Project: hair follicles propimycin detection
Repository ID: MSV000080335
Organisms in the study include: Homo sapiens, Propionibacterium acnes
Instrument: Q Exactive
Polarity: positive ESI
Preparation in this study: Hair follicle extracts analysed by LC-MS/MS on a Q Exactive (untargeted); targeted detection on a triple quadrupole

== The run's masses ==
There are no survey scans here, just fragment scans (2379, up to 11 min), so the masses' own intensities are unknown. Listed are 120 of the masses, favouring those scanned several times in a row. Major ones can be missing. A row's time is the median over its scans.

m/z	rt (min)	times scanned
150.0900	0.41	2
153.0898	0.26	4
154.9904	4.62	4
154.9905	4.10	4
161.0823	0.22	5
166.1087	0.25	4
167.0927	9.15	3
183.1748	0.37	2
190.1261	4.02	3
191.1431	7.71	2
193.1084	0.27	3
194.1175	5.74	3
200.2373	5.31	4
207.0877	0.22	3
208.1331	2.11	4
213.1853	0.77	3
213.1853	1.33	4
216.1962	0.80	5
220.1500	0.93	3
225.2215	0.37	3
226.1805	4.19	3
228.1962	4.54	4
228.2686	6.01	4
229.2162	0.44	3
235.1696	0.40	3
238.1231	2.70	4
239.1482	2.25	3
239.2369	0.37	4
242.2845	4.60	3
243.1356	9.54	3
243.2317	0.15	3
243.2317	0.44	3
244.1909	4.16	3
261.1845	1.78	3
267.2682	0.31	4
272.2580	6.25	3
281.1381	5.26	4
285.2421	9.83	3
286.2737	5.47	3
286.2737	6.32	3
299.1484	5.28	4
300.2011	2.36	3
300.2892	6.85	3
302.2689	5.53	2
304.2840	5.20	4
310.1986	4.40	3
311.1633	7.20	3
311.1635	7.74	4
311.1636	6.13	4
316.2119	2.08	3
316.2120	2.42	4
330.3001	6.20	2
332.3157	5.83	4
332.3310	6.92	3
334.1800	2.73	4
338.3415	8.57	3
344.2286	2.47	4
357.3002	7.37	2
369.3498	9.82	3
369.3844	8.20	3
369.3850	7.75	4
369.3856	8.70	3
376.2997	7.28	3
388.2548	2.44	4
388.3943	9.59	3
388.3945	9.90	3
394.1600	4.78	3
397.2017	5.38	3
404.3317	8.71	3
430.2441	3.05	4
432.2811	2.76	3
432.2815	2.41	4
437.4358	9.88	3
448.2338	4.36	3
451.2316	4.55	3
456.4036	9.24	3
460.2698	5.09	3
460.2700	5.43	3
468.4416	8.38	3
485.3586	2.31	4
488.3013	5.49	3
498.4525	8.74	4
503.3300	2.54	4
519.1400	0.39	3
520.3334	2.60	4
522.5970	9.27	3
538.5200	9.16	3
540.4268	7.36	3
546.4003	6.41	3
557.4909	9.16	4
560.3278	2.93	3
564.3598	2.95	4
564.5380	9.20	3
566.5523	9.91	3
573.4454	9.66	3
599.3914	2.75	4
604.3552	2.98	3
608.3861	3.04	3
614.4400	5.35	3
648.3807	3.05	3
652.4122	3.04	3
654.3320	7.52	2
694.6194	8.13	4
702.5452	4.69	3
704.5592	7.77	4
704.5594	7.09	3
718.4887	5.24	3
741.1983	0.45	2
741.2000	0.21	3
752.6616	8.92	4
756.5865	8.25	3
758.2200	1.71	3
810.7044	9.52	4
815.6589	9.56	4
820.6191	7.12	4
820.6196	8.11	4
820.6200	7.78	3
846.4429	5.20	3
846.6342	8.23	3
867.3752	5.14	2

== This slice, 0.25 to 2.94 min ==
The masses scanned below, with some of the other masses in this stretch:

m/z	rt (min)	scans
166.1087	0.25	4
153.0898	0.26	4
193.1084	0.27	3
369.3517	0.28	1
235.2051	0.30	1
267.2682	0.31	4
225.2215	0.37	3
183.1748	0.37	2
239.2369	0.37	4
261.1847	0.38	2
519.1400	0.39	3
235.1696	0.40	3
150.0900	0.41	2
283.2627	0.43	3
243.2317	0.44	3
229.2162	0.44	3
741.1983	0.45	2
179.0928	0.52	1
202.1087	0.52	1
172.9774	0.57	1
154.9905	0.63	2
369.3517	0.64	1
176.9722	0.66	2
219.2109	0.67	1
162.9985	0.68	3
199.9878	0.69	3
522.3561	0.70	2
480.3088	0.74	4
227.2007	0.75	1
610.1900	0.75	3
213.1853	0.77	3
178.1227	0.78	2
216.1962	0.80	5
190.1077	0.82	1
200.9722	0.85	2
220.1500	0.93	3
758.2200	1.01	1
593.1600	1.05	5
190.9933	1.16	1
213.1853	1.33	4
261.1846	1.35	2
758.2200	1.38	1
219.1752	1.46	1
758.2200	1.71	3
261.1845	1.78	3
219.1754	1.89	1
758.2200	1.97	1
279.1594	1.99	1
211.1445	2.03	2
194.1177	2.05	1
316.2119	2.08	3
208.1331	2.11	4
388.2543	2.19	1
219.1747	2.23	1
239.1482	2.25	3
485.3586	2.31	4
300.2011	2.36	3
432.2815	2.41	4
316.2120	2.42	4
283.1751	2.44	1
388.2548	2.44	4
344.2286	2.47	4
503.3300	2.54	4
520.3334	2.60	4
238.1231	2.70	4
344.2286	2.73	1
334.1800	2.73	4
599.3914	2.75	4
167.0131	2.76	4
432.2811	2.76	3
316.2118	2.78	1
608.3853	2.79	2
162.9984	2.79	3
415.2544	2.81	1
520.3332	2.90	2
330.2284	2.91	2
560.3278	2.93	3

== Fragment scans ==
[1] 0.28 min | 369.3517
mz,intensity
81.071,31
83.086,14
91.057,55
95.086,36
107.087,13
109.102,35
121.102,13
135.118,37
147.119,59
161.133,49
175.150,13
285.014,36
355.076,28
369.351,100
Ion formula C27H45+; adduct and structure open. This scan alone may not settle the call.

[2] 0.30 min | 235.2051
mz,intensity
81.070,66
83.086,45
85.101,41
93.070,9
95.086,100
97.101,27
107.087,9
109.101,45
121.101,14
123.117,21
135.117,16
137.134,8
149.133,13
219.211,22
Tentative composition C16H27O+.
Annotated peaks:
81.070 = C6H9+
83.086 = C6H11+
85.101 = C6H13+
93.070 = C7H9+
95.086 = C7H11+
97.101 = C7H13+
107.087 = C8H11+
109.101 = C8H13+
121.101 = C9H13+
123.117 = C9H15+
135.117 = C10H15+
149.133 = C11H17+

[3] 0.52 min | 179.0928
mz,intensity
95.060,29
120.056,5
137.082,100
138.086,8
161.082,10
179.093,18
Ion formula C8H11N4O+; adduct and structure open.
Annotated peaks:
95.060 = C5H7N2+
120.056 = C6H6N3+
137.082 = C6H9N4+
161.082 = C8H9N4+
179.093 = C8H11N4O+ (precursor)

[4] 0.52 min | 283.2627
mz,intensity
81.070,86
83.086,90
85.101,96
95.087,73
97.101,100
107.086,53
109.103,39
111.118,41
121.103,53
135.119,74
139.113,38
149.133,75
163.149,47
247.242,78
Ion formula C18H35O2+; adduct and structure open.
Annotated peaks:
81.070 = C6H9+
83.086 = C6H11+
85.101 = C6H13+
95.087 = C7H11+
97.101 = C7H13+
107.086 = C8H11+
149.133 = C11H17+
247.242 = C18H31+

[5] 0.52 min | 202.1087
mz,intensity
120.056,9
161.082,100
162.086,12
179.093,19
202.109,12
Ion formula C10H12N5+; adduct and structure open.
Annotated peaks:
120.056 = C6H6N3+
161.082 = C8H9N4+
202.109 = C10H12N5+ (precursor)

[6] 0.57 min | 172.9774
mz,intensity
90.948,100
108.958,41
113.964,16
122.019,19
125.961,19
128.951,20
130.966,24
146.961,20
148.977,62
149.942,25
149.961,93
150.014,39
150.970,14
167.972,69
Likely inorganic or metal-containing ion. This scan alone may not settle the call.

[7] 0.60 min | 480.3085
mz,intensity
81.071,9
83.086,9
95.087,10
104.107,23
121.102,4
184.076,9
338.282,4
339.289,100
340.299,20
Ion formula C23H47NO7P+; adduct and structure open. Likely class: Glycerophospholipids.
Annotated peaks:
81.071 = C6H9+
83.086 = C6H11+
95.087 = C7H11+
104.107 = C5H14NO+
184.076 = C12H10NO+
338.282 = C17H41NO3P+
339.289 = C21H39O3+

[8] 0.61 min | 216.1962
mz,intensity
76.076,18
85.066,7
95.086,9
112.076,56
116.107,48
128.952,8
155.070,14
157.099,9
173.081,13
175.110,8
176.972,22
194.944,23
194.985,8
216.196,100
Likely formula C12H25NO2 ([M+H]+, ion C12H26NO2+).
Annotated peaks:
76.076 = C3H10NO+
85.066 = C5H9O+
95.086 = C7H11+
112.076 = C6H10NO+
116.107 = C6H14NO+
216.196 = C12H26NO2+ (precursor)
Ranked candidates for C12H25NO2 [M+H]+:
1-(2-hydroxypropyl)-2,2,6,6-tetramethylpiperidin-4-ol, CC(O)CN1C(C)(C)CC(O)CC1(C)C (11%)
1-(3-hydroxypropyl)-2,2,6,6-tetramethylpiperidin-4-ol, CC1(C)CC(O)CC(C)(C)N1CCCO (in silico) (4%)
not listed (85%)

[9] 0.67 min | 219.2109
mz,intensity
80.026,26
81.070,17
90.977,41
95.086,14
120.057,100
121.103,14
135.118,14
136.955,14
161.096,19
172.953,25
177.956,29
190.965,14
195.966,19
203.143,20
Tentative composition C16H27+. This scan alone may not settle the call. Some main peaks are unassigned, so the spectrum may be mixed.

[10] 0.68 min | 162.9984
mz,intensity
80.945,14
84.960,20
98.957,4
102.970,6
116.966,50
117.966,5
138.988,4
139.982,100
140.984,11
Likely inorganic or metal-containing ion.

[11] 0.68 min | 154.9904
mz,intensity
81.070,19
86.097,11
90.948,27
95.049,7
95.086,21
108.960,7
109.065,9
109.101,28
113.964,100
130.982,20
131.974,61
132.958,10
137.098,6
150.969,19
Reads as iron adduct ion (FeC4H7N2O+).

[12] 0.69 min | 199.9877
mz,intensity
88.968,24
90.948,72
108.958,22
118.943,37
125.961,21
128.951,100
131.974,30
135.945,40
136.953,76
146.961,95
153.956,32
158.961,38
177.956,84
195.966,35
Likely inorganic or metal-containing ion.

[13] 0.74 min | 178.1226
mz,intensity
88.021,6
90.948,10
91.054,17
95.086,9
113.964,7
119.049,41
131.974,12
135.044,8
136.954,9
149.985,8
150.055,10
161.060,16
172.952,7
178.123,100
Ion formula C11H16NO+; adduct and structure open.

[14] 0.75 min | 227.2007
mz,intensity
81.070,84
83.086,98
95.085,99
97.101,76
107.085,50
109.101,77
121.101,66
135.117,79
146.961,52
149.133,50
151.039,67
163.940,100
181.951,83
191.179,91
Neutral losses: 2 H2O to 191.179. By mass alone: 109.101 C8H13+, 97.101 C7H13+, 95.085 C7H11+, 83.086 C6H11+, 81.070 C6H9+.

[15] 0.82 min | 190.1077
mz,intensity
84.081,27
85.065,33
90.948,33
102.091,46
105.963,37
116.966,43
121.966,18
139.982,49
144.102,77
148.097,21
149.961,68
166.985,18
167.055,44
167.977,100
Ion formula C8H16NO4+; adduct and structure open. Some main peaks are unassigned, so the spectrum may be mixed.

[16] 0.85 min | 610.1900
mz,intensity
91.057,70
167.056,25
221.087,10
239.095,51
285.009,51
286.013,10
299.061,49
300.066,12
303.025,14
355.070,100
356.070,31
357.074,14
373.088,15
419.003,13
Likely siloxane background ion.

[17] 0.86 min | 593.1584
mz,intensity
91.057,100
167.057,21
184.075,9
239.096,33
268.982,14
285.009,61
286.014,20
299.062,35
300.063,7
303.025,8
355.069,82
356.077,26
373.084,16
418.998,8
Likely siloxane background ion.

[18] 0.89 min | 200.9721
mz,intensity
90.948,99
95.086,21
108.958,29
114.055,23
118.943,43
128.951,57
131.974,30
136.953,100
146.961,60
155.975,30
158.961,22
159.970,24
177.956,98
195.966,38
Likely inorganic or metal-containing ion.

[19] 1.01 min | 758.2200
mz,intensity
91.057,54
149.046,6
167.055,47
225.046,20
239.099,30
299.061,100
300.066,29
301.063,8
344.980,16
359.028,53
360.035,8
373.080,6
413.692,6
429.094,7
Likely siloxane background ion.

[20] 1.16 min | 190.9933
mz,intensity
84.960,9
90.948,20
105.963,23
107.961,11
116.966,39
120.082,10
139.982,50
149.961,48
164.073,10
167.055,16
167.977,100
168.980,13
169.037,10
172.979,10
Likely inorganic or metal-containing ion.

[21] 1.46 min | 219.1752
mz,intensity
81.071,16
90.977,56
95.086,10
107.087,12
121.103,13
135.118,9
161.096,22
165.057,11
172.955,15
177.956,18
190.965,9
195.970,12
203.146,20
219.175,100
Tentative composition C15H23O+.

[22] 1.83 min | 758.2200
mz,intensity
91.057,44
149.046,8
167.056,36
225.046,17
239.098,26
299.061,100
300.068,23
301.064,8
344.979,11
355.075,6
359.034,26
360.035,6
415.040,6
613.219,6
Likely siloxane background ion.

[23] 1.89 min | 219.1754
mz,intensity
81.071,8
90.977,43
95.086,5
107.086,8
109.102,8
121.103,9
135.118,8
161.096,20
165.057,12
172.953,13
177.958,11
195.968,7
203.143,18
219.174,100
Tentative composition C15H23O+.

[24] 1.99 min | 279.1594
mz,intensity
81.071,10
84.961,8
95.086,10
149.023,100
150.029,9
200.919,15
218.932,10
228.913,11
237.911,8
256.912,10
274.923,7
[M+H]+ of C16H22O4; a weak lead is Dibutyl phthalate, CCCCOC(=O)c1ccccc1C(=O)OCCCC or something close to it. Likely class: Benzene and substituted derivatives.
Annotated peaks:
81.071 = C6H9+
95.086 = C7H11+
149.023 = C8H5O3+

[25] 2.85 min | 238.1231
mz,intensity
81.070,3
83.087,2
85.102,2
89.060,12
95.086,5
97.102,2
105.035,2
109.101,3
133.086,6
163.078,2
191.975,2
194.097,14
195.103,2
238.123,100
By mass alone: 97.102 C7H13+, 89.060 C4H9O2+, 85.102 C6H13+, 83.087 C6H11+. Commonly read as 89.060 (polyethylene glycol unit), though other structures fit.

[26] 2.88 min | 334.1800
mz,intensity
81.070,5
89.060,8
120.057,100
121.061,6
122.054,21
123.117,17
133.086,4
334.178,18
Likely formula C16H28ClNO4 ([M+H]+, ion C16H29ClNO4+).
Annotated peaks:
81.070 = C6H9+
120.057 = C5H11ClN+
123.117 = C9H15+
334.178 = C16H29ClNO4+ (precursor)
Ranked candidates for C16H28ClNO4 [M+H]+:
CC1(C)CC(OC(=O)CCCC(=O)O)CC(C)(C)N1CCCl (in silico) (14%)
not listed (86%)

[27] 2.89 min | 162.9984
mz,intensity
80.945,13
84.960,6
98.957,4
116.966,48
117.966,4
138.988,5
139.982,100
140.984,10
Likely inorganic or metal-containing ion.

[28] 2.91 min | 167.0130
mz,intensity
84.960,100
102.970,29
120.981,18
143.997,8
Likely inorganic or metal-containing ion.

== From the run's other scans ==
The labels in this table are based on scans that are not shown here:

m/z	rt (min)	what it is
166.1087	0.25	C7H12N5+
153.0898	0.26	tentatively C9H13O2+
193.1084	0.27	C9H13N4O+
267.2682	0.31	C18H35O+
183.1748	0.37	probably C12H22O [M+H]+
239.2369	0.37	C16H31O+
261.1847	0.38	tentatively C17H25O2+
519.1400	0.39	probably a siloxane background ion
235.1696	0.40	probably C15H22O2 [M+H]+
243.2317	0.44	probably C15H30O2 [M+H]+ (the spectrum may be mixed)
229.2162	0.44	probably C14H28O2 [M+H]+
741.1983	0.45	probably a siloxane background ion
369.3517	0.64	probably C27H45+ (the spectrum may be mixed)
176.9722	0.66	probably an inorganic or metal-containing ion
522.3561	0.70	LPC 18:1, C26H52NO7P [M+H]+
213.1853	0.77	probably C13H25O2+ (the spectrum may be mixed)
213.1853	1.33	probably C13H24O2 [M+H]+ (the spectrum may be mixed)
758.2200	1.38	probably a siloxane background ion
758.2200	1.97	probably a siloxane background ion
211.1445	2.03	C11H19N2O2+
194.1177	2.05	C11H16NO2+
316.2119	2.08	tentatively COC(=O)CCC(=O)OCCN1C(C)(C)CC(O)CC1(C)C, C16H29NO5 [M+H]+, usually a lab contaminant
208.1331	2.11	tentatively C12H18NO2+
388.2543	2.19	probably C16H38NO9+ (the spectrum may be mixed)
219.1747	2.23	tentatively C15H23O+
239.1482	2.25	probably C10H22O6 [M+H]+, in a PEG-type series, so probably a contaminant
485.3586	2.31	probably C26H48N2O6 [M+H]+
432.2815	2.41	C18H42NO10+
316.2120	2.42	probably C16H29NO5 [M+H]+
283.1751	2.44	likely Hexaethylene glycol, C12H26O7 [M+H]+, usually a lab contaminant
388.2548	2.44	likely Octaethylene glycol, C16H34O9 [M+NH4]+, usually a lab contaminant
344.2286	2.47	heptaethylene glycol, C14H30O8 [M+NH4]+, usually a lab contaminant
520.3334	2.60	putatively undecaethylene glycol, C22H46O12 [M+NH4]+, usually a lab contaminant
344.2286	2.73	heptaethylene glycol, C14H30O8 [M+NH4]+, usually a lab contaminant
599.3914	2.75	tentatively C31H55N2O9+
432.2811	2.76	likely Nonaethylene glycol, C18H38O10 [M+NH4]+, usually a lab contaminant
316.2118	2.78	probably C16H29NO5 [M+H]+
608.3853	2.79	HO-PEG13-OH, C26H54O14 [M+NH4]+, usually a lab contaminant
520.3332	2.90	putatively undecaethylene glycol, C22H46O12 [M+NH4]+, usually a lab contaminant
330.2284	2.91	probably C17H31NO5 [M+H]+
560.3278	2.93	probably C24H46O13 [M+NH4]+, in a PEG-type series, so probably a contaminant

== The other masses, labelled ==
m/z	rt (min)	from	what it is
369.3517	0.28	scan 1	probably C27H45+
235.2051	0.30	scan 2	tentatively C16H27O+
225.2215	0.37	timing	probably [M+H-H2O]+ of the molecule that gives 243.2317 (C15H30O2)
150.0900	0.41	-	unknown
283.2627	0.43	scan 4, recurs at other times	C18H35O2+ (perhaps background, or a peak's tail)
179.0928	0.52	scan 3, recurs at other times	C8H11N4O+ (perhaps background, or a peak's tail)
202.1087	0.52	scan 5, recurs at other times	C10H12N5+ (perhaps background, or a peak's tail)
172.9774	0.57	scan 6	probably an inorganic or metal-containing ion
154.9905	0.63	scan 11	probably an iron adduct ion
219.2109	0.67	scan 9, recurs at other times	tentatively C16H27+ (the spectrum may be mixed) (perhaps background, or a peak's tail)
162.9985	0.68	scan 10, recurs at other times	probably an inorganic or metal-containing ion (perhaps background, or a peak's tail)
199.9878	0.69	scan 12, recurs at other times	probably an inorganic or metal-containing ion (perhaps background, or a peak's tail)
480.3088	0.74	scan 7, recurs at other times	C23H47NO7P+ (perhaps background, or a peak's tail)
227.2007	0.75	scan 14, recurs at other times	unknown (perhaps background, or a peak's tail)
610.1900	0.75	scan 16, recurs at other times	probably a siloxane background ion (perhaps background, or a peak's tail)
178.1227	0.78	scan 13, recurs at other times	probably C11H16NO+ (perhaps background, or a peak's tail)
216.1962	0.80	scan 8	probably C12H25NO2 [M+H]+
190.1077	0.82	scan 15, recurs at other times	probably C8H16NO4+ (the spectrum may be mixed) (perhaps background, or a peak's tail)
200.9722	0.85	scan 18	probably an inorganic or metal-containing ion
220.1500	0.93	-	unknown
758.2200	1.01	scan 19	probably a siloxane background ion
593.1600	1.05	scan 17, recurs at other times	probably a siloxane background ion (perhaps background, or a peak's tail)
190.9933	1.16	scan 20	probably an inorganic or metal-containing ion
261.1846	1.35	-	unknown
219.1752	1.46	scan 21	tentatively C15H23O+
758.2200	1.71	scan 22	probably a siloxane background ion
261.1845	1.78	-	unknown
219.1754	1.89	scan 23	tentatively C15H23O+
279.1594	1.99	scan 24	tentatively Dibutyl phthalate or an isomer, C16H22O4 [M+H]+, usually a lab contaminant
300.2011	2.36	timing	probably [M+NH4]+ of the molecule that gives 283.1751 (likely Hexaethylene glycol), usually a lab contaminant
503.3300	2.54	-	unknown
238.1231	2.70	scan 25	unknown
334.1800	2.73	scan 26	probably C16H28ClNO4 [M+H]+
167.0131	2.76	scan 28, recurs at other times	probably an inorganic or metal-containing ion (perhaps background, or a peak's tail)
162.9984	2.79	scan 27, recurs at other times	probably an inorganic or metal-containing ion (perhaps background, or a peak's tail)
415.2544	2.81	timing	probably [M+H]+ of the molecule that gives 432.2811 (likely Nonaethylene glycol), usually a lab contaminant

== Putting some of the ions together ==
- At 0.44 min, 2 masses probably come from one molecule, C15H30O2: 243.2317 [M+H]+ and 225.2215 [M+H-H2O]+.
- At 2.44 min, 2 masses probably come from one molecule, likely Hexaethylene glycol (C12H26O7), usually a lab contaminant: 283.1751 [M+H]+ and 300.2011 [M+NH4]+.
- At 2.76 min, 2 masses probably come from one molecule, likely Nonaethylene glycol (C18H38O10), usually a lab contaminant: 432.2811 [M+NH4]+ and 415.2544 [M+H]+.